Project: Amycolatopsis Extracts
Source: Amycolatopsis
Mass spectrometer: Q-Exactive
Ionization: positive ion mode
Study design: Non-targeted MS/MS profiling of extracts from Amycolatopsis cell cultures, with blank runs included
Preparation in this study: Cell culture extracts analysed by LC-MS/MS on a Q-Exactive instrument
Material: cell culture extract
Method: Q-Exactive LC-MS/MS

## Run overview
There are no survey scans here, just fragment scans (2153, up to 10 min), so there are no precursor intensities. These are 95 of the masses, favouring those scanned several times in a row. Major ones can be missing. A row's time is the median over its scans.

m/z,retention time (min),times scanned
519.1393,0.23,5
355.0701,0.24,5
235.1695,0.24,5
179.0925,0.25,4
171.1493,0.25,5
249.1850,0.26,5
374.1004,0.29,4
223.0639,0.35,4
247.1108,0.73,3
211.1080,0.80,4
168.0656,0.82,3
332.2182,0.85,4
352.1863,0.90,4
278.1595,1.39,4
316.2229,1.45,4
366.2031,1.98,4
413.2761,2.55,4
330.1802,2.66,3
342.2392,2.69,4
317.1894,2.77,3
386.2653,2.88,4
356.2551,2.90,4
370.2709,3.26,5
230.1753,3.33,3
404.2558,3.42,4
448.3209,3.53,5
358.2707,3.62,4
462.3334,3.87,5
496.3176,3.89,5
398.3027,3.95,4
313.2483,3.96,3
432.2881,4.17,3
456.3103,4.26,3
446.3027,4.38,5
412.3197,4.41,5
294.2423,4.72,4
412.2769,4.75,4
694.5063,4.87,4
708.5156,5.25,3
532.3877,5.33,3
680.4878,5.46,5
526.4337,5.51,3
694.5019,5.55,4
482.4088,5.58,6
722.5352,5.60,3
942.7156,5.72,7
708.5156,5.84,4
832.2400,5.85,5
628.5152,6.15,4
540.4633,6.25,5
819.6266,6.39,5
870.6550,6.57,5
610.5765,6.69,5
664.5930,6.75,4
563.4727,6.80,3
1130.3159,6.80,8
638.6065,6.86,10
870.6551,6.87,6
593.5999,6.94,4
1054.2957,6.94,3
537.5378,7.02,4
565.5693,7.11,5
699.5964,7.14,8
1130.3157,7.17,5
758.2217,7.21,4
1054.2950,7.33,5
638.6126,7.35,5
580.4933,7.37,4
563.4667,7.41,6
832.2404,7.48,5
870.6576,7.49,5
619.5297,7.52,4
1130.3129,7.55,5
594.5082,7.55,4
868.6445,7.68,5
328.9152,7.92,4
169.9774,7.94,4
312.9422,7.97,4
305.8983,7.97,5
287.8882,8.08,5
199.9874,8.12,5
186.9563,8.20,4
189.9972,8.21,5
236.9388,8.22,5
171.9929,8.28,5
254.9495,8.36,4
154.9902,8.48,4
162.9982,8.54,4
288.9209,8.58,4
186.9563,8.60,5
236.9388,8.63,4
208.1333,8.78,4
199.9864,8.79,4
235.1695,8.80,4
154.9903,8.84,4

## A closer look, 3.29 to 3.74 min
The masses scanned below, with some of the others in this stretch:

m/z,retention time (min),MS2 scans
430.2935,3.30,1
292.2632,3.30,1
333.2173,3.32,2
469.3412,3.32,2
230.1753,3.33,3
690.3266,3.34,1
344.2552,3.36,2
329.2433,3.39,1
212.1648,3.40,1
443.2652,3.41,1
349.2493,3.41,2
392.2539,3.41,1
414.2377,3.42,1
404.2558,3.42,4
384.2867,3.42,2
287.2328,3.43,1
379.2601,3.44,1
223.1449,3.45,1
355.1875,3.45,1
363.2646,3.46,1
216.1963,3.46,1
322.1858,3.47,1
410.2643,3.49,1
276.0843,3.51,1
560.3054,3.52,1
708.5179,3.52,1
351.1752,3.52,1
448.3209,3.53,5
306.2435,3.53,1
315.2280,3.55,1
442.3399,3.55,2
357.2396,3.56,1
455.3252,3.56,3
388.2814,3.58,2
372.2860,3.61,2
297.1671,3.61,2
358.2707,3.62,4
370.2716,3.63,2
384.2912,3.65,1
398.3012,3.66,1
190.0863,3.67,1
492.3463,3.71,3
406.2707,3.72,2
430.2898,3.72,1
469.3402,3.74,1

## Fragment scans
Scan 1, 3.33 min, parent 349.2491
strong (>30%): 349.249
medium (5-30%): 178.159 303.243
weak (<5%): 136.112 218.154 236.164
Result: [M+H]+ of C20H32N2O3; a weak lead is CCC(C)C(NCC(=O)Nc1c(C(C)C)cccc1C(C)C)C(=O)O or something close to it. Confidence 0.51. Class: Carboxylic acids and derivatives.
Fragment ions: 136.112 = C9H14N+ | 178.159 = C12H20N+ (loss of C8H13NO3) | 218.154 = C14H20NO+ (loss of C6H13NO2) | 303.243 = C19H31N2O+ (loss of CH2O2) | 349.249 = precursor
Possible structures for C20H32N2O3 [M+H]+ (probability): CCC(C)C(NCC(=O)Nc1c(C(C)C)cccc1C(C)C)C(=O)O 37% | CC(C)CC(NCC(=O)Nc1c(C(C)C)cccc1C(C)C)C(=O)O (in silico) 4% | not listed 59%

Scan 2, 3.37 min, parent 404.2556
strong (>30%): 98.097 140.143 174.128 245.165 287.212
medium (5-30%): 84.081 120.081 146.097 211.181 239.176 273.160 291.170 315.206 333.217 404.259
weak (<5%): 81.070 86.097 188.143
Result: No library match. Tentative formulas, best first: C22H34N3O4+, score 0.13. Low-mass fragments fit 174.128 C12H16N+, 146.097 C10H12N+, 140.143 C9H18N+, 120.081 C8H10N+, 98.097 C6H12N+, 84.081 C5H10N+.

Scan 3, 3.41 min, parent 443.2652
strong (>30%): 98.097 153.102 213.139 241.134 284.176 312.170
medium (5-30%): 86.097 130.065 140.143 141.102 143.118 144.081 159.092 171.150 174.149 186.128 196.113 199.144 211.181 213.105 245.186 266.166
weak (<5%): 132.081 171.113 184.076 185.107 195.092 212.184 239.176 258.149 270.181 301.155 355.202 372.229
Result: Best ion formula, uncertain: C24H35N4O4+. Confidence 0.55.
Fragment ions: 86.097 = C5H12N+ | 98.097 = C6H12N+ | 130.065 = C9H8N+ | 140.143 = C9H18N+ | 141.102 = C7H13N2O+ | 143.118 = C7H15N2O+ | 144.081 = C10H10N+ | 153.102 = C8H13N2O+ | 159.092 = C10H11N2+ | 171.150 = C9H19N2O+ | 174.149 = C9H20NO2+ | 186.128 = C13H16N+ | 195.092 = C13H11N2+ | 196.113 = C14H14N+ | 199.144 = C10H19N2O2+ | 211.181 = C12H23N2O+ | 213.139 = C14H17N2+ | 241.134 = C15H17N2O+ | 245.186 = C12H25N2O3+ (loss of C12H10N2O) | 266.166 = C17H20N3+ (loss of C7H15NO4) | 284.176 = C17H22N3O+ (loss of C7H13NO3) | 312.170 = C18H22N3O2+ (loss of C6H13NO2) | 355.202 = C21H27N2O3+ (loss of C3H8N2O) | 372.229 = C21H30N3O3+ (loss of C3H5NO)

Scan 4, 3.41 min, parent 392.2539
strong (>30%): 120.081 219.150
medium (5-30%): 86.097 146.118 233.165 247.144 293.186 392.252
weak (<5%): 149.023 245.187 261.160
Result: Likely formula C21H33N3O4 ([M+H]+, ion C21H34N3O4+). Confidence 0.97. Class: Polypeptides.
Fragment ions: 86.097 = C5H12N+ | 120.081 = C8H10N+ | 146.118 = C7H16NO2+ | 219.150 = C13H19N2O+ (loss of C8H15NO3) | 233.165 = C14H21N2O+ (loss of C7H13NO3) | 247.144 = C14H19N2O2+ (loss of C7H15NO2) | 293.186 = C16H25N2O3+ (loss of C5H9NO) | 392.252 = precursor

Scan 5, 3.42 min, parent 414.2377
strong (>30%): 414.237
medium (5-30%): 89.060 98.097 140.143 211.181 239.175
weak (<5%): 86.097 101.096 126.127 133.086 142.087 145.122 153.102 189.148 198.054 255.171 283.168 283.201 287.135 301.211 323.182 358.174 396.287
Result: Likely formula C21H33N3O4 ([M+Na]+, ion C21H33N3NaO4+). This ion alone may not settle the call. Confidence 0.91.
Fragment ions: 86.097 = C5H12N+ | 98.097 = C6H12N+ | 101.096 = C6H13O+ | 126.127 = C8H16N+ | 140.143 = C9H18N+ | 142.087 = C7H12NO2+ | 145.122 = C8H17O2+ | 153.102 = C8H13N2O+ | 189.148 = C10H21O3+ | 198.054 = C10H9NNaO2+ | 211.181 = C12H23N2O+ | 239.175 = C13H23N2O2+ (loss of C8H10NNaO2) | 255.171 = C13H23N2O3+ (loss of C8H10NNaO) | 283.168 = C17H24NaO2+ (loss of C4H9N3O2) | 283.201 = C15H27N2O3+ (loss of C6H6NNaO) | 358.174 = C17H25N3NaO4+ (loss of C4H8) | 414.237 = precursor

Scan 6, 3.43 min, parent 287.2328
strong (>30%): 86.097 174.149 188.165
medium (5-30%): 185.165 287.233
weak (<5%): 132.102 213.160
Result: Likely formula C15H30N2O3 ([M+H]+, ion C15H31N2O3+). Confidence 0.99. Class: Carboxylic acids and derivatives.
Fragment ions: 86.097 = C5H12N+ | 174.149 = C9H20NO2+ (loss of C6H11NO) | 185.165 = C10H21N2O+ (loss of C5H10O2) | 188.165 = C10H22NO2+ (loss of C5H9NO) | 213.160 = C11H21N2O2+ (loss of C4H10O) | 287.233 = precursor

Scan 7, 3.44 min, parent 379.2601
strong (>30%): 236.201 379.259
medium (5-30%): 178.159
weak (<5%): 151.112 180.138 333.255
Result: Likely formula C21H34N2O4 ([M+H]+, ion C21H35N2O4+). Confidence 0.72.
Fragment ions: 178.159 = C12H20N+ | 180.138 = C11H18NO+ (loss of C10H17NO3) | 236.201 = C15H26NO+ (loss of C6H9NO3) | 379.259 = precursor

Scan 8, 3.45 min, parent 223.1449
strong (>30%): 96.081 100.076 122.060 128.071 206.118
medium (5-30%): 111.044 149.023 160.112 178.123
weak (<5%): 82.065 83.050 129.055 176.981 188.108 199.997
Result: Precursor ion composition C12H19N2O2+; no structure assigned.
Fragment ions: 83.050 = C5H7O+ (loss of C7H12N2O) | 96.081 = C6H10N+ (loss of C6H9NO2) | 100.076 = C5H10NO+ (loss of C7H9NO) | 111.044 = C6H7O2+ (loss of C6H12N2) | 122.060 = C7H8NO+ (loss of C5H11NO) | 128.071 = C6H10NO2+ (loss of C6H9N) | 160.112 = C11H14N+ (loss of CH5NO2) | 178.123 = C11H16NO+ (loss of CH3NO) | 206.118 = C12H16NO2+ (loss of NH3)

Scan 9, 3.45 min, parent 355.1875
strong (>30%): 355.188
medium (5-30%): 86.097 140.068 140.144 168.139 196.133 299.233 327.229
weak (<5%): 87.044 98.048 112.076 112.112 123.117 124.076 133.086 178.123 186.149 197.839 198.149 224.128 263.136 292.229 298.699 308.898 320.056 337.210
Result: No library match. No confident formula. Low-mass fragments fit 168.139 C10H18NO+, 140.144 C9H18N+, 124.076 C7H10NO+, 112.112 C7H14N+, 86.097 C5H12N+. Commonly read as 86.097 (leucine or isoleucine immonium), though other structures fit.

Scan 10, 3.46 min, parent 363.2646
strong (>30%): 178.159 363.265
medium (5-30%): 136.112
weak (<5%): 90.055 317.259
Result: Composition C21H35N2O3+; not identified further. Confidence 0.99.
Fragment ions: 136.112 = C9H14N+ | 178.159 = C12H20N+ (loss of C9H15NO3) | 317.259 = C20H33N2O+ (loss of CH2O2) | 363.265 = precursor

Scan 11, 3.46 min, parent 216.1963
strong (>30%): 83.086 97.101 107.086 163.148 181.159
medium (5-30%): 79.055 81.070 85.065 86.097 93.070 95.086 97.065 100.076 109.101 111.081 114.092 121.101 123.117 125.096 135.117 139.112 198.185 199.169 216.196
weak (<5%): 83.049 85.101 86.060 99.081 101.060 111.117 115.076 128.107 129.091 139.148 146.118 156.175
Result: Composition C12H26NO2+; not identified further. Confidence 1.00.
Fragment ions: 79.055 = C6H7+ | 81.070 = C6H9+ | 83.086 = C6H11+ (loss of C6H15NO2) | 85.065 = C5H9O+ (loss of C7H17NO) | 85.101 = C6H13+ (loss of C6H13NO2) | 86.097 = C5H12N+ (loss of C7H14O2) | 93.070 = C7H9+ | 95.086 = C7H11+ | 97.065 = C6H9O+ | 97.101 = C7H13+ (loss of C5H13NO2) | 100.076 = C5H10NO+ (loss of C7H16O) | 107.086 = C8H11+ | 109.101 = C8H13+ | 111.081 = C7H11O+ | 114.092 = C6H12NO+ (loss of C6H14O) | 115.076 = C6H11O2+ (loss of C6H15N) | 121.101 = C9H13+ | 123.117 = C9H15+ | 128.107 = C7H14NO+ (loss of C5H12O) | 135.117 = C10H15+ | 139.112 = C9H15O+ | 139.148 = C10H19+ (loss of C2H7NO2) | 163.148 = C12H19+ (loss of 2 H2O + NH3) | 181.159 = C12H21O+ (loss of H2O + NH3) | 198.185 = C12H24NO+ (loss of H2O) | 199.169 = C12H23O2+ (loss of NH3) | 216.196 = precursor

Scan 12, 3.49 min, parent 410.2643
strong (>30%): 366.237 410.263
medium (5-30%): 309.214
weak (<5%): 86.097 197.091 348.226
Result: Best ion formula, uncertain: C21H36N3O5+. This ion alone may not settle the call.

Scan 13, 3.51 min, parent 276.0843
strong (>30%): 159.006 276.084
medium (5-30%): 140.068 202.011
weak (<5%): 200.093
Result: Likely formula C12H15NO5 ([M+Na]+, ion C12H15NNaO5+). Confidence 0.96.
Fragment ions: 140.068 = C5H11NNaO2+ (loss of C7H4O3) | 159.006 = C7H4NaO3+ (loss of C5H11NO2) | 202.011 = C8H5NNaO4+ (loss of C4H10O) | 276.084 = precursor
Possible structures for C12H15NO5 [M+Na]+ (probability): 2-[(2,4-dihydroxybenzoyl)amino]-3-methylbutanoic acid, CC(C)C(NC(=O)c1ccc(O)cc1O)C(=O)O 13% | not listed 87%

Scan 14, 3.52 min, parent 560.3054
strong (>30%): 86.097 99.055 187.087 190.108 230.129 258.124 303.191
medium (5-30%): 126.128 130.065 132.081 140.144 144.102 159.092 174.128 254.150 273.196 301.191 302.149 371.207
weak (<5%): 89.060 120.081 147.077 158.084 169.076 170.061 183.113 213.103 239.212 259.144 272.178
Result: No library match. No confident formula. Low-mass fragments fit 174.128 C12H16N+, 159.092 C10H11N2+, 144.102 C7H14NO2+, 140.144 C9H18N+, 132.081 C9H10N+, 130.065 C9H8N+, 126.128 C8H16N+, 99.055 C4H7N2O+, 86.097 C5H12N+. Commonly read as 86.097 (leucine or isoleucine immonium), though other structures fit.

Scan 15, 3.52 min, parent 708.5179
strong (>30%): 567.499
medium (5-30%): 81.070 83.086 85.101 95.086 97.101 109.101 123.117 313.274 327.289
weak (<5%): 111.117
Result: Composition C37H75NO9P+; not identified further. Confidence 0.96.
Fragment ions: 81.070 = C6H9+ | 83.086 = C6H11+ | 85.101 = C6H13+ | 95.086 = C7H11+ | 97.101 = C7H13+ | 109.101 = C8H13+ | 123.117 = C9H15+ | 313.274 = C19H37O3+ | 327.289 = C20H39O3+ | 567.499 = C35H67O5+ (loss of C2H8NO4P)

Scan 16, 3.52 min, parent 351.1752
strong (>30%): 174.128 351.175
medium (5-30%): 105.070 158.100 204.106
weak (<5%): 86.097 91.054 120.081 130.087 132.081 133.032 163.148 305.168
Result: Composition C18H27N2O3S+; not identified further. Confidence 0.99. Class: Carboxylic acids and derivatives.
Fragment ions: 105.070 = C8H9+ | 120.081 = C8H10N+ | 132.081 = C9H10N+ | 158.100 = C8H16NS+ (loss of C10H11NO3) | 163.148 = C12H19+ (loss of C6H8N2O3S) | 174.128 = C12H16N+ (loss of C6H11NO3S) | 204.106 = C9H18NO2S+ (loss of C9H9NO) | 351.175 = precursor

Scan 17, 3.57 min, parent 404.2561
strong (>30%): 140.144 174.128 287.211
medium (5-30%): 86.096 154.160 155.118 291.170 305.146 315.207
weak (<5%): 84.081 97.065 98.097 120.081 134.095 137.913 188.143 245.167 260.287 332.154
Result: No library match. Tentative formulas, best first: C22H34N3O4+, score 0.08. Low-mass fragments fit 174.128 C12H16N+, 155.118 C8H15N2O+, 154.160 C10H20N+, 140.144 C9H18N+, 86.096 C5H12N+.

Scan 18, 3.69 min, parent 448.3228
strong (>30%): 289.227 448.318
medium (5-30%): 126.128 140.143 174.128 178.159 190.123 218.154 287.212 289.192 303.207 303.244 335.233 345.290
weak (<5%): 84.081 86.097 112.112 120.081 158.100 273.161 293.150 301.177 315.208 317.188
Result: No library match. No confident formula. Low-mass fragments fit 174.128 C12H16N+, 140.143 C9H18N+, 126.128 C8H16N+.

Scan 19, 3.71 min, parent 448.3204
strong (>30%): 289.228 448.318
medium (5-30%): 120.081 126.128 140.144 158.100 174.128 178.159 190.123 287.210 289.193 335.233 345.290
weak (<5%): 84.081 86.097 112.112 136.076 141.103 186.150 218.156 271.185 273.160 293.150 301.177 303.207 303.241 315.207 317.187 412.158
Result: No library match. No confident formula. Low-mass fragments fit 174.128 C12H16N+, 140.144 C9H18N+, 126.128 C8H16N+, 120.081 C8H10N+, 112.112 C7H14N+, 86.097 C5H12N+.

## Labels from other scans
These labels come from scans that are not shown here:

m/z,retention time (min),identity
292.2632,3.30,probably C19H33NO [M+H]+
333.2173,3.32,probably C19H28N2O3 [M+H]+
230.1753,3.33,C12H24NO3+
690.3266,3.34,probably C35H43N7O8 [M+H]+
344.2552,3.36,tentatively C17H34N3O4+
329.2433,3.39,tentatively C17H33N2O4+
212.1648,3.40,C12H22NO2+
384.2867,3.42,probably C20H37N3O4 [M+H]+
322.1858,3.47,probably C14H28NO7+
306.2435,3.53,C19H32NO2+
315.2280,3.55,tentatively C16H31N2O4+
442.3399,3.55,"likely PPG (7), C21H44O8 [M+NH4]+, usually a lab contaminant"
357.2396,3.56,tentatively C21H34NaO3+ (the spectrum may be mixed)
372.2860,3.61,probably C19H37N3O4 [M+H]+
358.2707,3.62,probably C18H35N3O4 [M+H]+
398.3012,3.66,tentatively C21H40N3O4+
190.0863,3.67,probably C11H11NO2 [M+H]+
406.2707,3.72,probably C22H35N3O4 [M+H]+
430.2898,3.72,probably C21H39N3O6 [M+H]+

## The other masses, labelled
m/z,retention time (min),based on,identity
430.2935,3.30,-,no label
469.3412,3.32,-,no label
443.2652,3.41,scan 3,tentatively C24H35N4O4+
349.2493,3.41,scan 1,"tentatively CCC(C)C(NCC(=O)Nc1c(C(C)C)cccc1C(C)C)C(=O)O or an isomer, C20H32N2O3 [M+H]+"
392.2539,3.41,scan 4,probably C21H33N3O4 [M+H]+
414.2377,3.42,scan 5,probably C21H33N3O4 [M+Na]+
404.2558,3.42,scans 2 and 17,no label
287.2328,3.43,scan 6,probably C15H30N2O3 [M+H]+
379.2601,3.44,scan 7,probably C21H34N2O4 [M+H]+
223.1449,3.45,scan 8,C12H19N2O2+
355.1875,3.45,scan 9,no label
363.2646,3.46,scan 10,C21H35N2O3+
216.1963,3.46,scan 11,C12H26NO2+
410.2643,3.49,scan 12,tentatively C21H36N3O5+
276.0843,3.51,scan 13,probably C12H15NO5 [M+Na]+
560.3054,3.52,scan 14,no label
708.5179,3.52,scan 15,C37H75NO9P+
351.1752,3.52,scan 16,C18H27N2O3S+
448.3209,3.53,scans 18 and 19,no label
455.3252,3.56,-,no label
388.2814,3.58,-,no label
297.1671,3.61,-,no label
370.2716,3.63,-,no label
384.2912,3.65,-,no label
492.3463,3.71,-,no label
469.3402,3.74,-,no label